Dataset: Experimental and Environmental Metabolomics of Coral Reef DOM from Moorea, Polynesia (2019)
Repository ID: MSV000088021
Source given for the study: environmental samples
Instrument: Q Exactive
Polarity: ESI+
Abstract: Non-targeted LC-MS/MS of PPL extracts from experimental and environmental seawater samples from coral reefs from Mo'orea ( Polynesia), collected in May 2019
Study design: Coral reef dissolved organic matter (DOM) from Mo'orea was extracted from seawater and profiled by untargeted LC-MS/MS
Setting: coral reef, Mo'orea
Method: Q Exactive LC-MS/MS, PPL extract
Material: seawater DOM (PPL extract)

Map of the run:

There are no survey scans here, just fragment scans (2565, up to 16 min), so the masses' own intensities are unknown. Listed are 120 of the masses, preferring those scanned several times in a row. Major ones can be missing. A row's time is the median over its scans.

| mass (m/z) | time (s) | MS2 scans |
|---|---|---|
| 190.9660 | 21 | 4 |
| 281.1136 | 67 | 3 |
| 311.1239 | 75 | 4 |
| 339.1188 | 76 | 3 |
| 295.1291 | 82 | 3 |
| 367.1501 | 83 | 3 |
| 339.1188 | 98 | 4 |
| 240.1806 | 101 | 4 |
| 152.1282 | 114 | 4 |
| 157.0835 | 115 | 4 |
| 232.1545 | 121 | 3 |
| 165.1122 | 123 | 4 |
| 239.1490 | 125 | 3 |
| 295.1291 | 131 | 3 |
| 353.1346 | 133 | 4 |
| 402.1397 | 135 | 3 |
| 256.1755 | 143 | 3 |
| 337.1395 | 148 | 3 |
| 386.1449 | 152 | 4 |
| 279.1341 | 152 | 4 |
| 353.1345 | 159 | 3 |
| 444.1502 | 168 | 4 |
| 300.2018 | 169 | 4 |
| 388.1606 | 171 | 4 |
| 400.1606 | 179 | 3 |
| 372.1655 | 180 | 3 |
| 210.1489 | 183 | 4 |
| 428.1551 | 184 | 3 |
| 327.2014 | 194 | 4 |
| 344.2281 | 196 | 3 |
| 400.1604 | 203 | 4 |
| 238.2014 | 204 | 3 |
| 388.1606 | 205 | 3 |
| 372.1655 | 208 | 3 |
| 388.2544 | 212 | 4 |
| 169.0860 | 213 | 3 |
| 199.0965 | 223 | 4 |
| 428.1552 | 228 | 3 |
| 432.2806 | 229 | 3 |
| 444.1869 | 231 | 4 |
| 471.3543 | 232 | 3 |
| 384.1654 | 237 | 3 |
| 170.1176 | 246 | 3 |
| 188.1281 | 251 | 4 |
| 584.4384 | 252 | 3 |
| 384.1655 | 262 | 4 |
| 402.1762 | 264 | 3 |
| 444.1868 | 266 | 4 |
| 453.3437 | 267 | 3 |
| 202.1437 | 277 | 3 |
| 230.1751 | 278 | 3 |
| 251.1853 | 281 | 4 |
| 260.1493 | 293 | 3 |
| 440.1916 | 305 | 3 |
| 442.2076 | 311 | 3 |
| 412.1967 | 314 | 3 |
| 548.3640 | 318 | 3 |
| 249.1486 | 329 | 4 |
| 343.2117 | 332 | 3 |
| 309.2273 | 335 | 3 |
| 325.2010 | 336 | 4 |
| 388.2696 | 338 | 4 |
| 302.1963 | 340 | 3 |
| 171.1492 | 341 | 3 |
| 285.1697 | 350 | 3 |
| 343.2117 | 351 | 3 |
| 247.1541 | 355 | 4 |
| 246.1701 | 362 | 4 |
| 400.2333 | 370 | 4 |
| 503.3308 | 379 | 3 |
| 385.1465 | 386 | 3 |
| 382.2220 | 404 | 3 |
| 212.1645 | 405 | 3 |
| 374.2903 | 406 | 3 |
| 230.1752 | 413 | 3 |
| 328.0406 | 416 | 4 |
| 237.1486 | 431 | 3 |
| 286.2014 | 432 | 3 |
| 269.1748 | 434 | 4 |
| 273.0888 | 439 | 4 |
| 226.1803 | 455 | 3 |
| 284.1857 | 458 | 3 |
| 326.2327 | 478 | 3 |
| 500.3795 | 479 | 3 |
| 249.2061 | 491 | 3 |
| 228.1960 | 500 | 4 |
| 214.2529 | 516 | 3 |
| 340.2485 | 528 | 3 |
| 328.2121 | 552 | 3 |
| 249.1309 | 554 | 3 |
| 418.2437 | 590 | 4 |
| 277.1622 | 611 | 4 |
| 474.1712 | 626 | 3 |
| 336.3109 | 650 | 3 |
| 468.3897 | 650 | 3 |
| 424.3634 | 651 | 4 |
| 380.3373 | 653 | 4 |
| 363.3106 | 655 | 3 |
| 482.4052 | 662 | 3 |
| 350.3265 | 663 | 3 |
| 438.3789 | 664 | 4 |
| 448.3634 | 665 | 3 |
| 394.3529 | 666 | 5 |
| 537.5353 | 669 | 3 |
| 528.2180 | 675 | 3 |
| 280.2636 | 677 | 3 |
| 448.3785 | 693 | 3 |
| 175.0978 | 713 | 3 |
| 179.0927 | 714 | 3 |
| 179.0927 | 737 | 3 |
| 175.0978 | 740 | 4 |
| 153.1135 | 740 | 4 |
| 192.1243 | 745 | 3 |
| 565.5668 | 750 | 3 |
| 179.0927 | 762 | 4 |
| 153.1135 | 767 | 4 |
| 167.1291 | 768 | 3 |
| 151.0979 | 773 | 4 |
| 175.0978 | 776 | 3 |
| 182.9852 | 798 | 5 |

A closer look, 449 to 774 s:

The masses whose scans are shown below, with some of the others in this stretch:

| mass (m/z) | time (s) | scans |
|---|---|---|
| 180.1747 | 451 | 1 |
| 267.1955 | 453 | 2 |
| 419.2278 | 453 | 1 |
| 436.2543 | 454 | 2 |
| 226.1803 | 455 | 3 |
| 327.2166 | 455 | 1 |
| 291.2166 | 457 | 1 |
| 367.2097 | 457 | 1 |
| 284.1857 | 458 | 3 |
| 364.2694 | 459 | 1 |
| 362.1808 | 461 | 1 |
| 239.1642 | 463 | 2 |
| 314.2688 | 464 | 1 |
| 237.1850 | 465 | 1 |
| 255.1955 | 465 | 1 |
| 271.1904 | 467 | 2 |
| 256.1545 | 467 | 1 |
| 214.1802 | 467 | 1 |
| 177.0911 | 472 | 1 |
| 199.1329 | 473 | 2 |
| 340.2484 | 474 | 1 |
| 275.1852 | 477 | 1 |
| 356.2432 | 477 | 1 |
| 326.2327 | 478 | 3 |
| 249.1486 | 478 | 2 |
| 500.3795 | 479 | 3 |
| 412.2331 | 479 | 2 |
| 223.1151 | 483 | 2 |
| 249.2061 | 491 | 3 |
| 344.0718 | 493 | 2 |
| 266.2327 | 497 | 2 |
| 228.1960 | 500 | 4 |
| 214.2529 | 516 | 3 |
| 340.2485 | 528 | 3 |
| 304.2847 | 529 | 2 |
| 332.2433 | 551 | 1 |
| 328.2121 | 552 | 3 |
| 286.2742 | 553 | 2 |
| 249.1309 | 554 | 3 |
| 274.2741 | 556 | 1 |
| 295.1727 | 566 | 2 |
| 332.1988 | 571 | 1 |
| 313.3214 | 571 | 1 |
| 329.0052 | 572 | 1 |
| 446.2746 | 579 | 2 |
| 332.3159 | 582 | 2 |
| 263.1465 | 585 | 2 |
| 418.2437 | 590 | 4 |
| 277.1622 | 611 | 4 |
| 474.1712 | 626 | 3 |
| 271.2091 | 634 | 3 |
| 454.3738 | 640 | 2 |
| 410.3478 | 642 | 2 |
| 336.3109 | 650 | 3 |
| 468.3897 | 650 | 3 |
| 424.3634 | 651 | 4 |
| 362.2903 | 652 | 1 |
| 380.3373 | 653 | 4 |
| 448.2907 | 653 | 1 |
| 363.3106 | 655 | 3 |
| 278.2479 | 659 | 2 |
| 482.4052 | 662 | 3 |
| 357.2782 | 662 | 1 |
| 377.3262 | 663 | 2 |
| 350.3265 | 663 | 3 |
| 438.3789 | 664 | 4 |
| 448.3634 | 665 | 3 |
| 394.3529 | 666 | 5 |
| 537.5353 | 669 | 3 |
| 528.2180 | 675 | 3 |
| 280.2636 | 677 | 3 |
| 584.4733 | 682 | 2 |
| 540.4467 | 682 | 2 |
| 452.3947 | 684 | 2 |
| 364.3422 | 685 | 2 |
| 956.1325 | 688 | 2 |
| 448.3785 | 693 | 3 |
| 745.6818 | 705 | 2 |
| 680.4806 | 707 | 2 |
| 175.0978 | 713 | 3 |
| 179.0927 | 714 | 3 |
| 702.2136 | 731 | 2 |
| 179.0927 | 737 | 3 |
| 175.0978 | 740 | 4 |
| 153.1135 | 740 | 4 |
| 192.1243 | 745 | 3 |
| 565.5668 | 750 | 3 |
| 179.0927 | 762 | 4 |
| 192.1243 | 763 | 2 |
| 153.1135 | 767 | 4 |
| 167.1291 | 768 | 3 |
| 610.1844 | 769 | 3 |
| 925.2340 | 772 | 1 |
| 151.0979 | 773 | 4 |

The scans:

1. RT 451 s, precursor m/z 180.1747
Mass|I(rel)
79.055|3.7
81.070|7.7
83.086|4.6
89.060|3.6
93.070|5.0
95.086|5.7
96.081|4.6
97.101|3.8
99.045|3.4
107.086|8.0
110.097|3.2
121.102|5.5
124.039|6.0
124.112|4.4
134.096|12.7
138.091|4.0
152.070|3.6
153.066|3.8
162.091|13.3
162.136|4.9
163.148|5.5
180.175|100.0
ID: Ion formula C12H22N+; adduct and structure open. May be an in-source fragment.

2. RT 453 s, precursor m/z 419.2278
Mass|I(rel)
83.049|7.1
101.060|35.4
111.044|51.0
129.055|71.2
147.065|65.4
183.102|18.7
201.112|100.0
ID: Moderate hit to (AA-BD)2 linear, C(CCOC(=O)CCCCC(=O)OCCCCO)COC(=O)CCCCC(=O)O; C20H34O9 as [M+H]+. The formula is firmer than the structure.
Peaks:
- 201.112 = C10H17O4+
- 183.102 = C10H15O3+
- 147.065 = C6H11O4+
- 129.055 = C6H9O3+
- 111.044 = C6H7O2+
- 101.060 = C5H9O2+
- 83.049 = C5H7O+

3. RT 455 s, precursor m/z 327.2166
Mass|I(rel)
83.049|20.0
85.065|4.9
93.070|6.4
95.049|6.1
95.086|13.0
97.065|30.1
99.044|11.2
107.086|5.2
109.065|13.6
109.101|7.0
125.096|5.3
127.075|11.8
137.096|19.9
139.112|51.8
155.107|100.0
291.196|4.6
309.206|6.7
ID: Ion formula C18H31O5+; adduct and structure open. (p = 0.93).
Peaks:
- 309.206 = C18H29O4+ (H2O lost)
- 291.196 = C18H27O3+ (2 H2O lost)
- 155.107 = C9H15O2+
- 139.112 = C9H15O+
- 137.096 = C9H13O+
- 127.075 = C7H11O2+
- 125.096 = C8H13O+
- 109.101 = C8H13+
- 109.065 = C7H9O+
- 107.086 = C8H11+
- 99.044 = C5H7O2+
- 97.065 = C6H9O+
- 95.086 = C7H11+
- 95.049 = C6H7O+
- 93.070 = C7H9+
- 85.065 = C5H9O+
- 83.049 = C5H7O+

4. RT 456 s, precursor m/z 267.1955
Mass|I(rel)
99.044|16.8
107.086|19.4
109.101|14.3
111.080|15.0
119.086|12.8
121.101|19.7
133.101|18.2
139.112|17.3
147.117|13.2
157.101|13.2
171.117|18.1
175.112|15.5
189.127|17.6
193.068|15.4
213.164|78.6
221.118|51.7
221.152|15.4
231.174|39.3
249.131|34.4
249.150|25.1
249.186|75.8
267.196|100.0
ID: C16H27O3+; most likely C16H26O3 as [M+H]+. No structure assigned. (p = 0.91).
Peaks:
- 267.196 = C16H27O3+ precursor
- 249.186 = C16H25O2+ (H2O lost)
- 231.174 = C16H23O+ (2 H2O lost)
- 213.164 = C16H21+ (3 H2O lost)
- 189.127 = C13H17O+
- 171.117 = C13H15+
- 147.117 = C11H15+
- 139.112 = C9H15O+
- 133.101 = C10H13+
- 121.101 = C9H13+
- 119.086 = C9H11+
- 111.080 = C7H11O+
- 109.101 = C8H13+
- 107.086 = C8H11+
- 99.044 = C5H7O2+

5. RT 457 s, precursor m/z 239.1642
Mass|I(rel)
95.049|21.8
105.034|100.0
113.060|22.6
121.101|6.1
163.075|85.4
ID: Ion formula C14H23O3+; adduct and structure open. (p = 0.96).
Peaks:
- 121.101 = C9H13+
- 113.060 = C6H9O2+
- 105.034 = C7H5O+
- 95.049 = C6H7O+

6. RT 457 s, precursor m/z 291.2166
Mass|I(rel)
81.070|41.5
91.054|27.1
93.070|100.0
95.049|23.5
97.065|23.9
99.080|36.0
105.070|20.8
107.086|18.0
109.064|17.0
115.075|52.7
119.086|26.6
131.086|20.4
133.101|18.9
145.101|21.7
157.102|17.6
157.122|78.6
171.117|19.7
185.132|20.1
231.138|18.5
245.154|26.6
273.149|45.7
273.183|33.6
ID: Best ion formula, uncertain: C15H31O5+. A better scan would help confirm this. (p = 0.74).
Peaks:
- 157.122 = C9H17O2+
- 157.102 = C12H13+
- 145.101 = C11H13+
- 133.101 = C10H13+
- 131.086 = C10H11+
- 119.086 = C9H11+
- 115.075 = C6H11O2+
- 109.064 = C7H9O+
- 107.086 = C8H11+
- 105.070 = C8H9+
- 99.080 = C6H11O+
- 97.065 = C6H9O+
- 95.049 = C6H7O+
- 93.070 = C7H9+
- 91.054 = C7H7+
- 81.070 = C6H9+

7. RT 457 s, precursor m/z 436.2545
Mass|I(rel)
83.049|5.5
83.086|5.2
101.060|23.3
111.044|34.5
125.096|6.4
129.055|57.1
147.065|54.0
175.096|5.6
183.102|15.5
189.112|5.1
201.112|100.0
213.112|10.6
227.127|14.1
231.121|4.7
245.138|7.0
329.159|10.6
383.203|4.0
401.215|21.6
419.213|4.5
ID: Appears at about the same time as scan 2, and the two masses fit one molecule, C20H34O9, as [M+H]+ there and [M+NH4]+ here. [M+NH4]+ of C20H34O9; best candidate, uncertain: (AA-BD)2 linear, O=C(O)CCCCC(=O)OCCCCOC(=O)CCCCC(=O)OCCCCO. (p = 0.60).
Ranked candidates for C20H34O9 [M+NH4]+:
- (AA-BD)2 linear, O=C(O)CCCCC(=O)OCCCCOC(=O)CCCCC(=O)OCCCCO: 0.60
- none of these: 0.40
Peaks:
- 245.138 = C12H21O5+
- 227.127 = C12H19O4+
- 213.112 = C11H17O4+
- 201.112 = C10H17O4+
- 189.112 = C9H17O4+
- 183.102 = C10H15O3+
- 175.096 = C8H15O4+
- 147.065 = C6H11O4+
- 129.055 = C6H9O3+
- 125.096 = C8H13O+
- 111.044 = C6H7O2+
- 101.060 = C5H9O2+
- 83.086 = C6H11+
- 83.049 = C5H7O+

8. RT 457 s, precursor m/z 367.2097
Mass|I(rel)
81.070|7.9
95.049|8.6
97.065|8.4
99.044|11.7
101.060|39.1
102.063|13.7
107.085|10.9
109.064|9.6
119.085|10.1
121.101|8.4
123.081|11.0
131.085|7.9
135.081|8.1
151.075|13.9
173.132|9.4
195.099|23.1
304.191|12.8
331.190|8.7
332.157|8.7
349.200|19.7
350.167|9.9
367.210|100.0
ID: Best ion formula, uncertain: C18H32NaO6+. A better scan would help confirm this. (p = 0.75).
Peaks:
- 367.210 = C18H32NaO6+ precursor
- 349.200 = C18H30NaO5+ (H2O lost)
- 195.099 = C9H16NaO3+
- 173.132 = C13H17+
- 151.075 = C9H11O2+
- 135.081 = C9H11O+
- 131.085 = C10H11+
- 123.081 = C8H11O+
- 121.101 = C9H13+
- 119.085 = C9H11+
- 109.064 = C7H9O+
- 107.085 = C8H11+
- 101.060 = C5H9O2+
- 99.044 = C5H7O2+
- 97.065 = C6H9O+
- 95.049 = C6H7O+
- 81.070 = C6H9+

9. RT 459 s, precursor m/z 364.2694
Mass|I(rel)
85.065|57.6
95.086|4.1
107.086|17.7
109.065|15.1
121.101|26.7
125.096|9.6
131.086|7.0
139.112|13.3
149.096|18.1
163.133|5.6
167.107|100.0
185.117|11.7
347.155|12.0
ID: C18H38NO6+; most likely C18H34O6 as [M+NH4]+. No structure assigned. (p = 0.99).
Peaks:
- 185.117 = C10H17O3+
- 167.107 = C10H15O2+
- 163.133 = C8H19O3+
- 149.096 = C10H13O+
- 139.112 = C9H15O+
- 131.086 = C10H11+
- 125.096 = C8H13O+
- 121.101 = C9H13+
- 109.065 = C7H9O+
- 107.086 = C8H11+
- 95.086 = C7H11+
- 85.065 = C5H9O+

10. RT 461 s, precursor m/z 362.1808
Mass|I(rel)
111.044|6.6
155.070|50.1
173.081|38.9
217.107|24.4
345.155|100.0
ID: C16H28NO8+; most likely C16H24O8 as [M+NH4]+. No structure assigned. (p = 0.99).
Ranked candidates for C16H24O8 [M+NH4]+:
- 1,4,11,14-tetraoxacycloicosane-5,10,15,20-tetrone, O=C1CCCCC(=O)OCCOC(=O)CCCCC(=O)OCCO1: 0.44
- 1,6,11,16-tetraoxacycloicosane-2,5,12,15-tetrone, O=C1CCC(=O)OCCCCOC(=O)CCC(=O)OCCCCO1: 0.03
- none of these: 0.53
Peaks:
- 345.155 = C16H25O8+ (NH3 lost)
- 217.107 = C10H17O5+
- 173.081 = C8H13O4+
- 155.070 = C8H11O3+
- 111.044 = C6H7O2+

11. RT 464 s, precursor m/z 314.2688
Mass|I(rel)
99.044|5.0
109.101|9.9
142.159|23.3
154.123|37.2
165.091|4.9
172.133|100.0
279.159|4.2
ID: Ion formula C18H36NO3+; adduct and structure open. (p = 0.99).
Peaks:
- 172.133 = C9H18NO2+
- 165.091 = C10H13O2+
- 154.123 = C9H16NO+
- 142.159 = C9H20N+
- 109.101 = C8H13+
- 99.044 = C5H7O2+

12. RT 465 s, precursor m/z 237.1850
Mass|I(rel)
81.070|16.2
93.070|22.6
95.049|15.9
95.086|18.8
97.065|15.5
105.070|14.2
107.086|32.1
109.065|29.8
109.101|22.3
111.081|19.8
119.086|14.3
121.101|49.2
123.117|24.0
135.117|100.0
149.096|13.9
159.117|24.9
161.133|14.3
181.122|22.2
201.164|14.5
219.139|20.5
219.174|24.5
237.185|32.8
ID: Ion formula C15H25O2+; adduct and structure open. (p = 1.00).
Peaks:
- 237.185 = C15H25O2+ precursor
- 219.174 = C15H23O+ (H2O lost)
- 201.164 = C15H21+ (2 H2O lost)
- 181.122 = C11H17O2+ (C4H8 lost)
- 161.133 = C12H17+ (C3H8O2 lost)
- 159.117 = C12H15+
- 149.096 = C10H13O+ (C5H12O lost)
- 135.117 = C10H15+
- 123.117 = C9H15+
- 121.101 = C9H13+
- 119.086 = C9H11+
- 111.081 = C7H11O+
- 109.101 = C8H13+
- 109.065 = C7H9O+
- 107.086 = C8H11+
- 105.070 = C8H9+
- 97.065 = C6H9O+
- 95.086 = C7H11+
- 95.049 = C6H7O+
- 93.070 = C7H9+
- 81.070 = C6H9+

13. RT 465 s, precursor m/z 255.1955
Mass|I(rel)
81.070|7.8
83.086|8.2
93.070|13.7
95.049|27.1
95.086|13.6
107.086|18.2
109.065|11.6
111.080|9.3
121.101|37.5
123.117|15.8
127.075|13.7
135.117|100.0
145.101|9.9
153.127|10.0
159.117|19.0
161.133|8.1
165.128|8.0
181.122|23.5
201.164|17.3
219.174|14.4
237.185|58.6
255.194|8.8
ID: C15H27O3+; most likely C15H26O3 as [M+H]+. No structure assigned. (p = 0.91).
Peaks:
- 255.194 = C15H27O3+ precursor
- 237.185 = C15H25O2+ (H2O lost)
- 219.174 = C15H23O+ (2 H2O lost)
- 201.164 = C15H21+ (3 H2O lost)
- 181.122 = C11H17O2+ (C4H10O lost)
- 165.128 = C11H17O+ (C4H10O2 lost)
- 161.133 = C12H17+
- 159.117 = C12H15+
- 153.127 = C10H17O+
- 135.117 = C10H15+
- 127.075 = C7H11O2+
- 123.117 = C9H15+
- 121.101 = C9H13+
- 111.080 = C7H11O+
- 109.065 = C7H9O+
- 107.086 = C8H11+
- 95.086 = C7H11+
- 95.049 = C6H7O+
- 93.070 = C7H9+
- 83.086 = C6H11+
- 81.070 = C6H9+

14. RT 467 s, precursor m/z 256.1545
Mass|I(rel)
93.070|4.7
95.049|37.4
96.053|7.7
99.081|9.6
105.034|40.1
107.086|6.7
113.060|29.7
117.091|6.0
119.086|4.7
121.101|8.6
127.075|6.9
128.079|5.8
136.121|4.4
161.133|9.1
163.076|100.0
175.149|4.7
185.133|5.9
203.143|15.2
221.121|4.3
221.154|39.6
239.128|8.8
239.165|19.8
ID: C13H22NO4+; most likely C13H18O4 as [M+NH4]+. No structure assigned. (p = 0.96). Likely class: Benzene and substituted derivatives.
Ranked candidates for C13H18O4 [M+NH4]+:
- 1-(2-hydroxypropoxy)propan-2-yl benzoate, CC(O)COCC(C)OC(=O)c1ccccc1: 0.08
- 2-(2-hydroxypropoxy)propyl benzoate, CC(O)COC(C)COC(=O)c1ccccc1: 0.05
- 3-(3-hydroxypropoxy)propyl benzoate, O=C(OCCCOCCCO)c1ccccc1: 0.04
- none of these: 0.83
Peaks:
- 239.128 = C13H19O4+ (NH3 lost)
- 163.076 = C10H11O2+
- 161.133 = C12H17+ (CH5NO4 lost)
- 127.075 = C7H11O2+
- 121.101 = C9H13+
- 119.086 = C9H11+
- 117.091 = C6H13O2+
- 113.060 = C6H9O2+
- 107.086 = C8H11+
- 105.034 = C7H5O+
- 99.081 = C6H11O+
- 95.049 = C6H7O+
- 93.070 = C7H9+

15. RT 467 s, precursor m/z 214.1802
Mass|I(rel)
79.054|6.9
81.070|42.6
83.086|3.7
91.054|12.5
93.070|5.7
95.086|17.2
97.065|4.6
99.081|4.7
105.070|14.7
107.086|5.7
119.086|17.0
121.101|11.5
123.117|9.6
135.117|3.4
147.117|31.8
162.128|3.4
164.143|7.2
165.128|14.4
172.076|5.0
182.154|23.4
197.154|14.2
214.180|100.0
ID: Ion formula C12H24NO2+; adduct and structure open. (p = 1.00).
Peaks:
- 214.180 = C12H24NO2+ precursor
- 197.154 = C12H21O2+ (NH3 lost)
- 182.154 = C11H20NO+ (CH4O lost)
- 165.128 = C11H17O+
- 164.143 = C11H18N+
- 162.128 = C11H16N+
- 147.117 = C11H15+
- 135.117 = C10H15+
- 123.117 = C9H15+ (C3H9NO2 lost)
- 121.101 = C9H13+
- 119.086 = C9H11+
- 107.086 = C8H11+
- 105.070 = C8H9+
- 99.081 = C6H11O+
- 97.065 = C6H9O+
- 95.086 = C7H11+
- 93.070 = C7H9+
- 91.054 = C7H7+
- 83.086 = C6H11+
- 81.070 = C6H9+
- 79.054 = C6H7+

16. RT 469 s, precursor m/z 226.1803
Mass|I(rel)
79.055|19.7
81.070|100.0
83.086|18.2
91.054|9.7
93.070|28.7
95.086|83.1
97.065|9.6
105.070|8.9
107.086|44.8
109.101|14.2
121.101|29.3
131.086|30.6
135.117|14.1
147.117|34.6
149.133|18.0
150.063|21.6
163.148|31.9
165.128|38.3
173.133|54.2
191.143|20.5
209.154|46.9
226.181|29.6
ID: Ion formula C13H24NO2+; adduct and structure open. (p = 1.00).
Peaks:
- 226.181 = C13H24NO2+ precursor
- 209.154 = C13H21O2+ (NH3 lost)
- 191.143 = C13H19O+ (H2O + NH3 lost)
- 173.133 = C13H17+ (2 H2O + NH3 lost)
- 165.128 = C11H17O+ (C2H7NO lost)
- 163.148 = C12H19+ (CH5NO2 lost)
- 149.133 = C11H17+ (C2H7NO2 lost)
- 147.117 = C11H15+
- 135.117 = C10H15+ (C3H9NO2 lost)
- 131.086 = C10H11+
- 121.101 = C9H13+
- 109.101 = C8H13+
- 107.086 = C8H11+
- 105.070 = C8H9+
- 97.065 = C6H9O+
- 95.086 = C7H11+
- 93.070 = C7H9+
- 91.054 = C7H7+
- 83.086 = C6H11+
- 81.070 = C6H9+
- 79.055 = C6H7+

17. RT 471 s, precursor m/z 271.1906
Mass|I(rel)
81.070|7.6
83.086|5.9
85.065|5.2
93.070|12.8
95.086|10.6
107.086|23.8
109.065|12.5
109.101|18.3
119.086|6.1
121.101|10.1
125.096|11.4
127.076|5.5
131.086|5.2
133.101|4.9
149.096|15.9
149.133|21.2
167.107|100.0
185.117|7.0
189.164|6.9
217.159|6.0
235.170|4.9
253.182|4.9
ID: C15H27O4+; most likely C15H26O4 as [M+H]+. No structure assigned. (p = 0.85).
Peaks:
- 235.170 = C15H23O2+ (2 H2O lost)
- 217.159 = C15H21O+ (3 H2O lost)
- 189.164 = C14H21+
- 185.117 = C10H17O3+ (C5H10O lost)
- 167.107 = C10H15O2+
- 149.133 = C11H17+
- 149.096 = C10H13O+
- 133.101 = C10H13+
- 131.086 = C10H11+
- 127.076 = C7H11O2+
- 125.096 = C8H13O+
- 121.101 = C9H13+
- 119.086 = C9H11+
- 109.101 = C8H13+
- 109.065 = C7H9O+
- 107.086 = C8H11+
- 95.086 = C7H11+
- 93.070 = C7H9+
- 85.065 = C5H9O+
- 83.086 = C6H11+
- 81.070 = C6H9+

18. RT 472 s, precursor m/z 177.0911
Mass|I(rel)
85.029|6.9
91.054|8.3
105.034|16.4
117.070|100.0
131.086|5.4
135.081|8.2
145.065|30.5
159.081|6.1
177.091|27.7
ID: Ion formula C11H13O2+; adduct and structure open. (p = 1.00).
Peaks:
- 177.091 = C11H13O2+ precursor
- 159.081 = C11H11O+ (H2O lost)
- 145.065 = C10H9O+ (CH4O lost)
- 135.081 = C9H11O+ (C2H2O lost)
- 131.086 = C10H11+ (CH2O2 lost)
- 117.070 = C9H9+ (C2H4O2 lost)
- 105.034 = C7H5O+ (C4H8O lost)
- 91.054 = C7H7+ (C4H6O2 lost)
- 85.029 = C4H5O2+ (C7H8 lost)

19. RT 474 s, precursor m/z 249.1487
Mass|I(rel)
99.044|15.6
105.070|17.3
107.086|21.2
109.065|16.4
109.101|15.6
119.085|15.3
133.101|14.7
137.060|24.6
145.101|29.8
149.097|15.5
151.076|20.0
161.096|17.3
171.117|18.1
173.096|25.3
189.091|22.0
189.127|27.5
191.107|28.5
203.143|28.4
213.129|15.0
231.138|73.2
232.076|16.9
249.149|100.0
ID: Ion formula C15H21O3+; adduct and structure open. (p = 1.00). Likely class: Prenol lipids.
Peaks:
- 249.149 = C15H21O3+ precursor
- 231.138 = C15H19O2+ (H2O lost)
- 213.129 = C15H17O+ (2 H2O lost)
- 203.143 = C14H19O+ (CH2O2 lost)
- 191.107 = C12H15O2+ (C3H6O lost)
- 189.127 = C13H17O+ (C2H4O2 lost)
- 189.091 = C12H13O2+ (C3H8O lost)
- 173.096 = C12H13O+ (C3H8O2 lost)
- 171.117 = C13H15+ (C2H6O3 lost)
- 161.096 = C11H13O+ (C4H8O2 lost)
- 151.076 = C9H11O2+ (C6H10O lost)
- 149.097 = C10H13O+
- 145.101 = C11H13+
- 137.060 = C8H9O2+
- 133.101 = C10H13+
- 119.085 = C9H11+
- 109.101 = C8H13+
- 109.065 = C7H9O+
- 107.086 = C8H11+
- 105.070 = C8H9+
- 99.044 = C5H7O2+

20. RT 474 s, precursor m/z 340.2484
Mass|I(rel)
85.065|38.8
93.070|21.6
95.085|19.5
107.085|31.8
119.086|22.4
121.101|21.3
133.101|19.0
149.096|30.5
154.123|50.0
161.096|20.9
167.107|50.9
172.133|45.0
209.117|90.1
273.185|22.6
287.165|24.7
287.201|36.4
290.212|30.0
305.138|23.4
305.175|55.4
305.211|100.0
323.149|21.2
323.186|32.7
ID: Ion formula C19H34NO4+; adduct and structure open. (p = 1.00).
Peaks:
- 305.211 = C19H29O3+ (H2O + NH3 lost)
- 290.212 = C18H28NO2+
- 287.201 = C19H27O2+ (2 H2O + NH3 lost)
- 273.185 = C18H25O2+
- 209.117 = C12H17O3+
- 172.133 = C9H18NO2+
- 167.107 = C10H15O2+
- 161.096 = C11H13O+
- 154.123 = C9H16NO+
- 149.096 = C10H13O+
- 133.101 = C10H13+
- 121.101 = C9H13+
- 119.086 = C9H11+
- 107.085 = C8H11+
- 95.085 = C7H11+
- 93.070 = C7H9+
- 85.065 = C5H9O+

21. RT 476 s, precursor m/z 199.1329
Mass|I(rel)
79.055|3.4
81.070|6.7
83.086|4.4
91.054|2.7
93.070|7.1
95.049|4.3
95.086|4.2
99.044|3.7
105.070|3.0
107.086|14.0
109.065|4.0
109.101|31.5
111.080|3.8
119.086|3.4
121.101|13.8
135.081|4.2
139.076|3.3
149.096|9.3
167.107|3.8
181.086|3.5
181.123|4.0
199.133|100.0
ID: Ion formula C11H19O3+; adduct and structure open. (p = 1.00).
Peaks:
- 199.133 = C11H19O3+ precursor
- 181.123 = C11H17O2+ (H2O lost)
- 167.107 = C10H15O2+ (CH4O lost)
- 149.096 = C10H13O+
- 139.076 = C8H11O2+ (C3H8O lost)
- 135.081 = C9H11O+
- 121.101 = C9H13+ (C2H6O3 lost)
- 119.086 = C9H11+
- 111.080 = C7H11O+ (C4H8O2 lost)
- 109.101 = C8H13+ (C3H6O3 lost)
- 109.065 = C7H9O+ (C4H10O2 lost)
- 107.086 = C8H11+ (C3H8O3 lost)
- 105.070 = C8H9+
- 99.044 = C5H7O2+
- 95.086 = C7H11+
- 95.049 = C6H7O+
- 93.070 = C7H9+
- 91.054 = C7H7+
- 83.086 = C6H11+
- 81.070 = C6H9+
- 79.055 = C6H7+

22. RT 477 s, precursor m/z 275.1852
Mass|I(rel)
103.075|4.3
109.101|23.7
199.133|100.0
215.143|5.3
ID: C14H27O5+; most likely C14H26O5 as [M+H]+. No structure assigned. (p = 0.97). Likely class: Fatty Acyls.
Peaks:
- 199.133 = C11H19O3+ (C3H8O2 lost)
- 109.101 = C8H13+
- 103.075 = C5H11O2+

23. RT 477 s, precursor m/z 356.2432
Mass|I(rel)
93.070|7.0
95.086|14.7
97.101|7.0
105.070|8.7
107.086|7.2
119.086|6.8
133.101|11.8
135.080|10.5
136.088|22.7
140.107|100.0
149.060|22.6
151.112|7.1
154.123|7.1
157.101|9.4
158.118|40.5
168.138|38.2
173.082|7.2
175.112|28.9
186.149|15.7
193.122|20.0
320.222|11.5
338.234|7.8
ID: Ion formula C19H34NO5+; adduct and structure open. (p = 0.91).
Peaks:
- 320.222 = C19H30NO3+ (2 H2O lost)
- 193.122 = C12H17O2+
- 186.149 = C10H20NO2+
- 175.112 = C12H15O+
- 173.082 = C8H13O4+
- 168.138 = C10H18NO+
- 158.118 = C8H16NO2+
- 157.101 = C12H13+
- 154.123 = C9H16NO+
- 151.112 = C10H15O+
- 149.060 = C9H9O2+
- 140.107 = C8H14NO+
- 136.088 = C9H12O+•
- 135.080 = C9H11O+
- 133.101 = C10H13+
- 119.086 = C9H11+
- 107.086 = C8H11+
- 105.070 = C8H9+
- 97.101 = C7H13+
- 95.086 = C7H11+
- 93.070 = C7H9+

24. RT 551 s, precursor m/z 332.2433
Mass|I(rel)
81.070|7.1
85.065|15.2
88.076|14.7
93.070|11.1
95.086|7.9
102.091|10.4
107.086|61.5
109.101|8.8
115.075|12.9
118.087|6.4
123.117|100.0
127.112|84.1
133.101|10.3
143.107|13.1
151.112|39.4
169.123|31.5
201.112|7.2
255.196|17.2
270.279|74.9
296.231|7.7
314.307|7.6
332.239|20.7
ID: Best ion formula, uncertain: C17H34NO5+. Another ion of the same compound would help confirm this. (p = 0.61).
Peaks:
- 255.196 = C15H27O3+ (C2H7NO2 lost)
- 201.112 = C10H17O4+
- 169.123 = C10H17O2+
- 151.112 = C10H15O+
- 143.107 = C8H15O2+
- 133.101 = C10H13+
- 127.112 = C8H15O+
- 123.117 = C9H15+
- 118.087 = C5H12NO2+
- 115.075 = C6H11O2+
- 109.101 = C8H13+
- 107.086 = C8H11+
- 102.091 = C5H12NO+
- 95.086 = C7H11+
- 93.070 = C7H9+
- 88.076 = C4H10NO+
- 85.065 = C5H9O+
- 81.070 = C6H9+

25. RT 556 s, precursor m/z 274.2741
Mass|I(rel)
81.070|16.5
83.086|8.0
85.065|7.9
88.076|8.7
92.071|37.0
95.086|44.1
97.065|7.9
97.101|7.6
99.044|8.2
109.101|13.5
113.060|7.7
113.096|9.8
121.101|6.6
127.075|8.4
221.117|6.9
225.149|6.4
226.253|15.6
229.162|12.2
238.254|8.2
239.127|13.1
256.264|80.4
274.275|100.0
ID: Ion formula C16H36NO2+; adduct and structure open. (p = 0.98).
Peaks:
- 274.275 = C16H36NO2+ precursor
- 256.264 = C16H34NO+ (H2O lost)
- 226.253 = C15H32N+ (CH4O2 lost)
- 121.101 = C9H13+
- 113.096 = C7H13O+
- 109.101 = C8H13+
- 97.101 = C7H13+
- 97.065 = C6H9O+
- 95.086 = C7H11+
- 85.065 = C5H9O+
- 83.086 = C6H11+
- 81.070 = C6H9+

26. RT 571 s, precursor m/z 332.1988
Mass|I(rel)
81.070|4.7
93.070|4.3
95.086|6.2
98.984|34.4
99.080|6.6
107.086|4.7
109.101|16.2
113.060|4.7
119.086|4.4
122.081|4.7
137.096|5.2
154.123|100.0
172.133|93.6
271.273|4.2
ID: Fragments with one fitting formula: 172.133 C9H18NO2+, 154.123 C9H16NO+, 137.096 C9H13O+, 109.101 C8H13+, 99.080 C6H11O+, 95.086 C7H11+. Candidate ion formulas, none certain: C17H31ClNO3+ 0.13. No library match.

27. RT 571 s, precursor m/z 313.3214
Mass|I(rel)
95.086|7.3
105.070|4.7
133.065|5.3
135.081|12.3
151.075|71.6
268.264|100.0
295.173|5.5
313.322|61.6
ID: [M+H]+ of C19H40N2O; a weak lead is N-[3-(dimethylamino)propyl]tetradecanamide, CCCCCCCCCCCCCC(=O)NCCCN(C)C or something close to it. (p = 0.50).
Ranked candidates for C19H40N2O [M+H]+:
- N-[3-(dimethylamino)propyl]tetradecanamide, CCCCCCCCCCCCCC(=O)NCCCN(C)C: 0.23
- none of these: 0.77
Peaks:
- 313.322 = C19H41N2O+ precursor
- 268.264 = C17H34NO+ (C2H7N lost)
- 105.070 = C8H9+
- 95.086 = C7H11+

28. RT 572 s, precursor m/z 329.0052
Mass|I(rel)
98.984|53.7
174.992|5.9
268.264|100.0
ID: Best ion formula, uncertain: C9H19Cl3O4P+. The selected precursor is its M+2 isotope peak.

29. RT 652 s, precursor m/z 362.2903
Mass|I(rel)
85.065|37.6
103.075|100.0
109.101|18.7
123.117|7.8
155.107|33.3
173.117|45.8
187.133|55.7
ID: Ion formula C19H40NO5+; adduct and structure open. (p = 0.99).
Peaks:
- 187.133 = C10H19O3+
- 173.117 = C9H17O3+
- 155.107 = C9H15O2+
- 123.117 = C9H15+
- 109.101 = C8H13+
- 103.075 = C5H11O2+
- 85.065 = C5H9O+

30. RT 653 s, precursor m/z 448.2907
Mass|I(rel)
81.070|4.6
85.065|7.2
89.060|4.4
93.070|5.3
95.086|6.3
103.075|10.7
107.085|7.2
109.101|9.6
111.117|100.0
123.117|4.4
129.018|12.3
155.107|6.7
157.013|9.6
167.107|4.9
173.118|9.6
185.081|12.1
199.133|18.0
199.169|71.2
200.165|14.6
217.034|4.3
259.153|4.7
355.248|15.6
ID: C22H42NO8+; most likely C22H38O8 as [M+NH4]+. No structure assigned. (p = 0.93).
Peaks:
- 355.248 = C20H35O5+ (C2H7NO3 lost)
- 259.153 = C13H23O5+
- 217.034 = C8H9O7+
- 200.165 = C11H22NO2+
- 199.169 = C12H23O2+
- 199.133 = C11H19O3+
- 185.081 = C9H13O4+
- 173.118 = C9H17O3+
- 167.107 = C10H15O2+
- 157.013 = C6H5O5+
- 155.107 = C9H15O2+
- 129.018 = C5H5O4+
- 123.117 = C9H15+
- 111.117 = C8H15+
- 109.101 = C8H13+
- 107.085 = C8H11+
- 103.075 = C5H11O2+
- 95.086 = C7H11+
- 93.070 = C7H9+
- 89.060 = C4H9O2+
- 85.065 = C5H9O+
- 81.070 = C6H9+

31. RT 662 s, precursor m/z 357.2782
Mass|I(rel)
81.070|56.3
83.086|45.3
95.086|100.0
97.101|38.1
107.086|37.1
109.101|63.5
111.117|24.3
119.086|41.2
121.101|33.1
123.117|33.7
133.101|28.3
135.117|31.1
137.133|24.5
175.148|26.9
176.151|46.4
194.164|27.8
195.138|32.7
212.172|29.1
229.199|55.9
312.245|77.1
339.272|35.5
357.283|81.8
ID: Ion formula C24H37O2+; adduct and structure open. (p = 0.99).
Peaks:
- 357.283 = C24H37O2+ precursor
- 312.245 = C22H32O+•
- 195.138 = C12H19O2+
- 175.148 = C13H19+
- 137.133 = C10H17+
- 135.117 = C10H15+
- 133.101 = C10H13+
- 123.117 = C9H15+
- 121.101 = C9H13+
- 119.086 = C9H11+
- 111.117 = C8H15+
- 109.101 = C8H13+
- 107.086 = C8H11+
- 97.101 = C7H13+
- 95.086 = C7H11+
- 83.086 = C6H11+
- 81.070 = C6H9+

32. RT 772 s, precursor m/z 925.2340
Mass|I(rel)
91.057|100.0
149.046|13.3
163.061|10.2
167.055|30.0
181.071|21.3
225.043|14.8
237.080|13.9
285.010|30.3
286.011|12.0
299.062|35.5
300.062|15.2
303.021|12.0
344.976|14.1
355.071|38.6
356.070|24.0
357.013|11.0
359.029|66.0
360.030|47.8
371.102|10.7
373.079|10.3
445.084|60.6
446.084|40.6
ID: Fragments with one fitting formula: 163.061 C7H7N4O+, 149.046 C6H5N4O+. No formula scored well. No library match.

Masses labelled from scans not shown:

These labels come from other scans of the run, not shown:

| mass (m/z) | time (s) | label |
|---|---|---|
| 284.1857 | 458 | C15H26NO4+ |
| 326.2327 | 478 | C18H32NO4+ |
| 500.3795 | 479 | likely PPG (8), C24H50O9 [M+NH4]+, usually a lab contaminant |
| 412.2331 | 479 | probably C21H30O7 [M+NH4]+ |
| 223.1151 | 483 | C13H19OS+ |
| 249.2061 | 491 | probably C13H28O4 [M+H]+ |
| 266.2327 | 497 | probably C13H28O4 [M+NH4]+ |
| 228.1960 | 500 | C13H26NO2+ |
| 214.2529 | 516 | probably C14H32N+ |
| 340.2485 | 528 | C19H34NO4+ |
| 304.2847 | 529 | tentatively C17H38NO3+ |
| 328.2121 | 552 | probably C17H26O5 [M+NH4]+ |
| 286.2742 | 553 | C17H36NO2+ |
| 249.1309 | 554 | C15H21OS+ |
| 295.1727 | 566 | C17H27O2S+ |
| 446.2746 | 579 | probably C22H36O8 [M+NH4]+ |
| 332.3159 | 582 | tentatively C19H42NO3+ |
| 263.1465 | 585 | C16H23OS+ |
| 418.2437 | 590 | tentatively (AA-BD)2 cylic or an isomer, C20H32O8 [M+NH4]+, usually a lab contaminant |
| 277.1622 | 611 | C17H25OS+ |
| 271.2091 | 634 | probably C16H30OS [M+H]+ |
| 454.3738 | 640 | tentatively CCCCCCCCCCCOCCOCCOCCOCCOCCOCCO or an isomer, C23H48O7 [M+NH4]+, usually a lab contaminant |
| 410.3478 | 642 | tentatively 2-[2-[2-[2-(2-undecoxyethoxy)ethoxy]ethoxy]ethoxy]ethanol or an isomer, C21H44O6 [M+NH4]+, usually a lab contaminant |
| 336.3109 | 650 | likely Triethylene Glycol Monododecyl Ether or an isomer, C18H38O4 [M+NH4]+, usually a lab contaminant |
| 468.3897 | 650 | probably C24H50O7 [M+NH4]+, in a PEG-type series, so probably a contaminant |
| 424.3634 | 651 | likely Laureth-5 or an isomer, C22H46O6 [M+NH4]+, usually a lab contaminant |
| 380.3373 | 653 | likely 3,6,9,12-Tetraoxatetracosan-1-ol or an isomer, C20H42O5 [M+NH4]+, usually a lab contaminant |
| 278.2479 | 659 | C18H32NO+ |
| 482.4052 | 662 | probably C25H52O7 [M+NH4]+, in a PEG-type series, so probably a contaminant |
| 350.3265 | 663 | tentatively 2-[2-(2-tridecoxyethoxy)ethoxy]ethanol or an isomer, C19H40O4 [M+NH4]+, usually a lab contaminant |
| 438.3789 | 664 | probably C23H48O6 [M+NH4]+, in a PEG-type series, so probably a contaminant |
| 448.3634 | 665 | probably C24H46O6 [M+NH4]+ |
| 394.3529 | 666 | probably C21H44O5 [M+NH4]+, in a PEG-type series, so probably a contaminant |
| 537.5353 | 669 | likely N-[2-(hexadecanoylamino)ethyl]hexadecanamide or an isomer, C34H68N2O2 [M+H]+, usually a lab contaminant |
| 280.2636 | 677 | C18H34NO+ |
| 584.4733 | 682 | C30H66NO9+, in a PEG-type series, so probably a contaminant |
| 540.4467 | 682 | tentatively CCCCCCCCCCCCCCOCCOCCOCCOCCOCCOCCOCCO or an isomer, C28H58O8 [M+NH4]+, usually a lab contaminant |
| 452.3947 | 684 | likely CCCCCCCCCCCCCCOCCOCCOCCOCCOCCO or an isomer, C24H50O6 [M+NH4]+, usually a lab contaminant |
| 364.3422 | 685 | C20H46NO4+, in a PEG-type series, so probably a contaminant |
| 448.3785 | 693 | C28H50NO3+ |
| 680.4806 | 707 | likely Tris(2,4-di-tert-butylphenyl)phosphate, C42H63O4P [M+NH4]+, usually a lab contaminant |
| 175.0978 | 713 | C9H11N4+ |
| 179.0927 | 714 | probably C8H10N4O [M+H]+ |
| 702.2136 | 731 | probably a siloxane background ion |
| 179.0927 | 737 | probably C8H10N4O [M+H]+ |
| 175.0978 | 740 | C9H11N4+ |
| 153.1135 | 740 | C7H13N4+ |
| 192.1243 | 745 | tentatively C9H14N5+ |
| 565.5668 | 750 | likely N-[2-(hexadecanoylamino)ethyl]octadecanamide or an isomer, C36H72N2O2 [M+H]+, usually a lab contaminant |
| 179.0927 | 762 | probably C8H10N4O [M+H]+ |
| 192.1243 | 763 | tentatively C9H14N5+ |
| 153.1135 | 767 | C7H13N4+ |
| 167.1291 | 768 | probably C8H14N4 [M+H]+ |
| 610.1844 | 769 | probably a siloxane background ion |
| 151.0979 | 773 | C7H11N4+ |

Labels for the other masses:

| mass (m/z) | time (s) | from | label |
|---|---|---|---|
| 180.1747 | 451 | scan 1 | probably C12H22N+ |
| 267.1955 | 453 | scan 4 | probably C16H26O3 [M+H]+ |
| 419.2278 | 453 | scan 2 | tentatively (AA-BD)2 linear or an isomer, C20H34O9 [M+H]+, usually a lab contaminant |
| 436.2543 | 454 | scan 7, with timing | probably [M+NH4]+ of the molecule that gives 419.2278 (tentatively (AA-BD)2 linear or an isomer), usually a lab contaminant |
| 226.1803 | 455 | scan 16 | C13H24NO2+ |
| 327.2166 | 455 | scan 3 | C18H31O5+ |
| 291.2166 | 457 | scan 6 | tentatively C15H31O5+ |
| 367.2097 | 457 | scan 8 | tentatively C18H32NaO6+ |
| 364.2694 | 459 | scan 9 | probably C18H34O6 [M+NH4]+ |
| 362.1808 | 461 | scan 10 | probably C16H24O8 [M+NH4]+ |
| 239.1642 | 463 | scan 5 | C14H23O3+ |
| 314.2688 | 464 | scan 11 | C18H36NO3+ |
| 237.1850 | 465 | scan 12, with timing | probably [M+H-H2O]+ of the molecule that gives 255.1955 (C15H26O3) |
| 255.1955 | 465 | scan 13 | probably C15H26O3 [M+H]+ |
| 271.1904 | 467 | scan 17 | probably C15H26O4 [M+H]+ |
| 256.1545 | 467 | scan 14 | probably C13H18O4 [M+NH4]+ |
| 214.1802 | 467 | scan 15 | C12H24NO2+ |
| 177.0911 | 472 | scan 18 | C11H13O2+ |
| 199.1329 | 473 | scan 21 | C11H19O3+ |
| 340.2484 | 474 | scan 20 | C19H34NO4+ |
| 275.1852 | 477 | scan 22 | probably C14H26O5 [M+H]+ |
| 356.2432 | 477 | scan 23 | C19H34NO5+ |
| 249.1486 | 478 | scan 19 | C15H21O3+ |
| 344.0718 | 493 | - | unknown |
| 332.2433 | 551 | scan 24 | tentatively C17H34NO5+ |
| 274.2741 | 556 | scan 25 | C16H36NO2+ |
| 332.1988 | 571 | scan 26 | unknown |
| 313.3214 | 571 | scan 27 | tentatively N-[3-(dimethylamino)propyl]tetradecanamide or an isomer, C19H40N2O [M+H]+, usually a lab contaminant |
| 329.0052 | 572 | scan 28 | perhaps an isotope peak of C9H19Cl3O4P+ |
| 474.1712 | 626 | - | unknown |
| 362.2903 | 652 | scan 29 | C19H40NO5+ |
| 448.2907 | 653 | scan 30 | probably C22H38O8 [M+NH4]+ |
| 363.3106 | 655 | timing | probably [M+H]+ of the molecule that gives 380.3373 (likely 3,6,9,12-Tetraoxatetracosan-1-ol or an isomer), usually a lab contaminant |
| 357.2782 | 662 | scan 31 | C24H37O2+ |
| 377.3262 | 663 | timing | probably [M+H]+ of the molecule that gives 394.3529 (C21H44O5), in a PEG-type series, so probably a contaminant |
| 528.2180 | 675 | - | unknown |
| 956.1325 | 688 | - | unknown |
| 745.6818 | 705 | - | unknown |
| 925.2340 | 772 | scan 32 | unknown |

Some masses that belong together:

- At 453 s, 2 masses probably come from one molecule, tentatively (AA-BD)2 linear or an isomer (C20H34O9), usually a lab contaminant: 419.2278 [M+H]+ and 436.2543 [M+NH4]+.
- At 465 s, 2 masses probably come from one molecule, C15H26O3: 255.1955 [M+H]+ and 237.1850 [M+H-H2O]+.
- At 653 s, 2 masses probably come from one molecule, likely 3,6,9,12-Tetraoxatetracosan-1-ol or an isomer (C20H42O5), usually a lab contaminant: 380.3373 [M+NH4]+ and 363.3106 [M+H]+.
- At 666 s, 2 masses probably come from one molecule, C21H44O5, in a PEG-type series, so probably a contaminant: 394.3529 [M+NH4]+ and 377.3262 [M+H]+.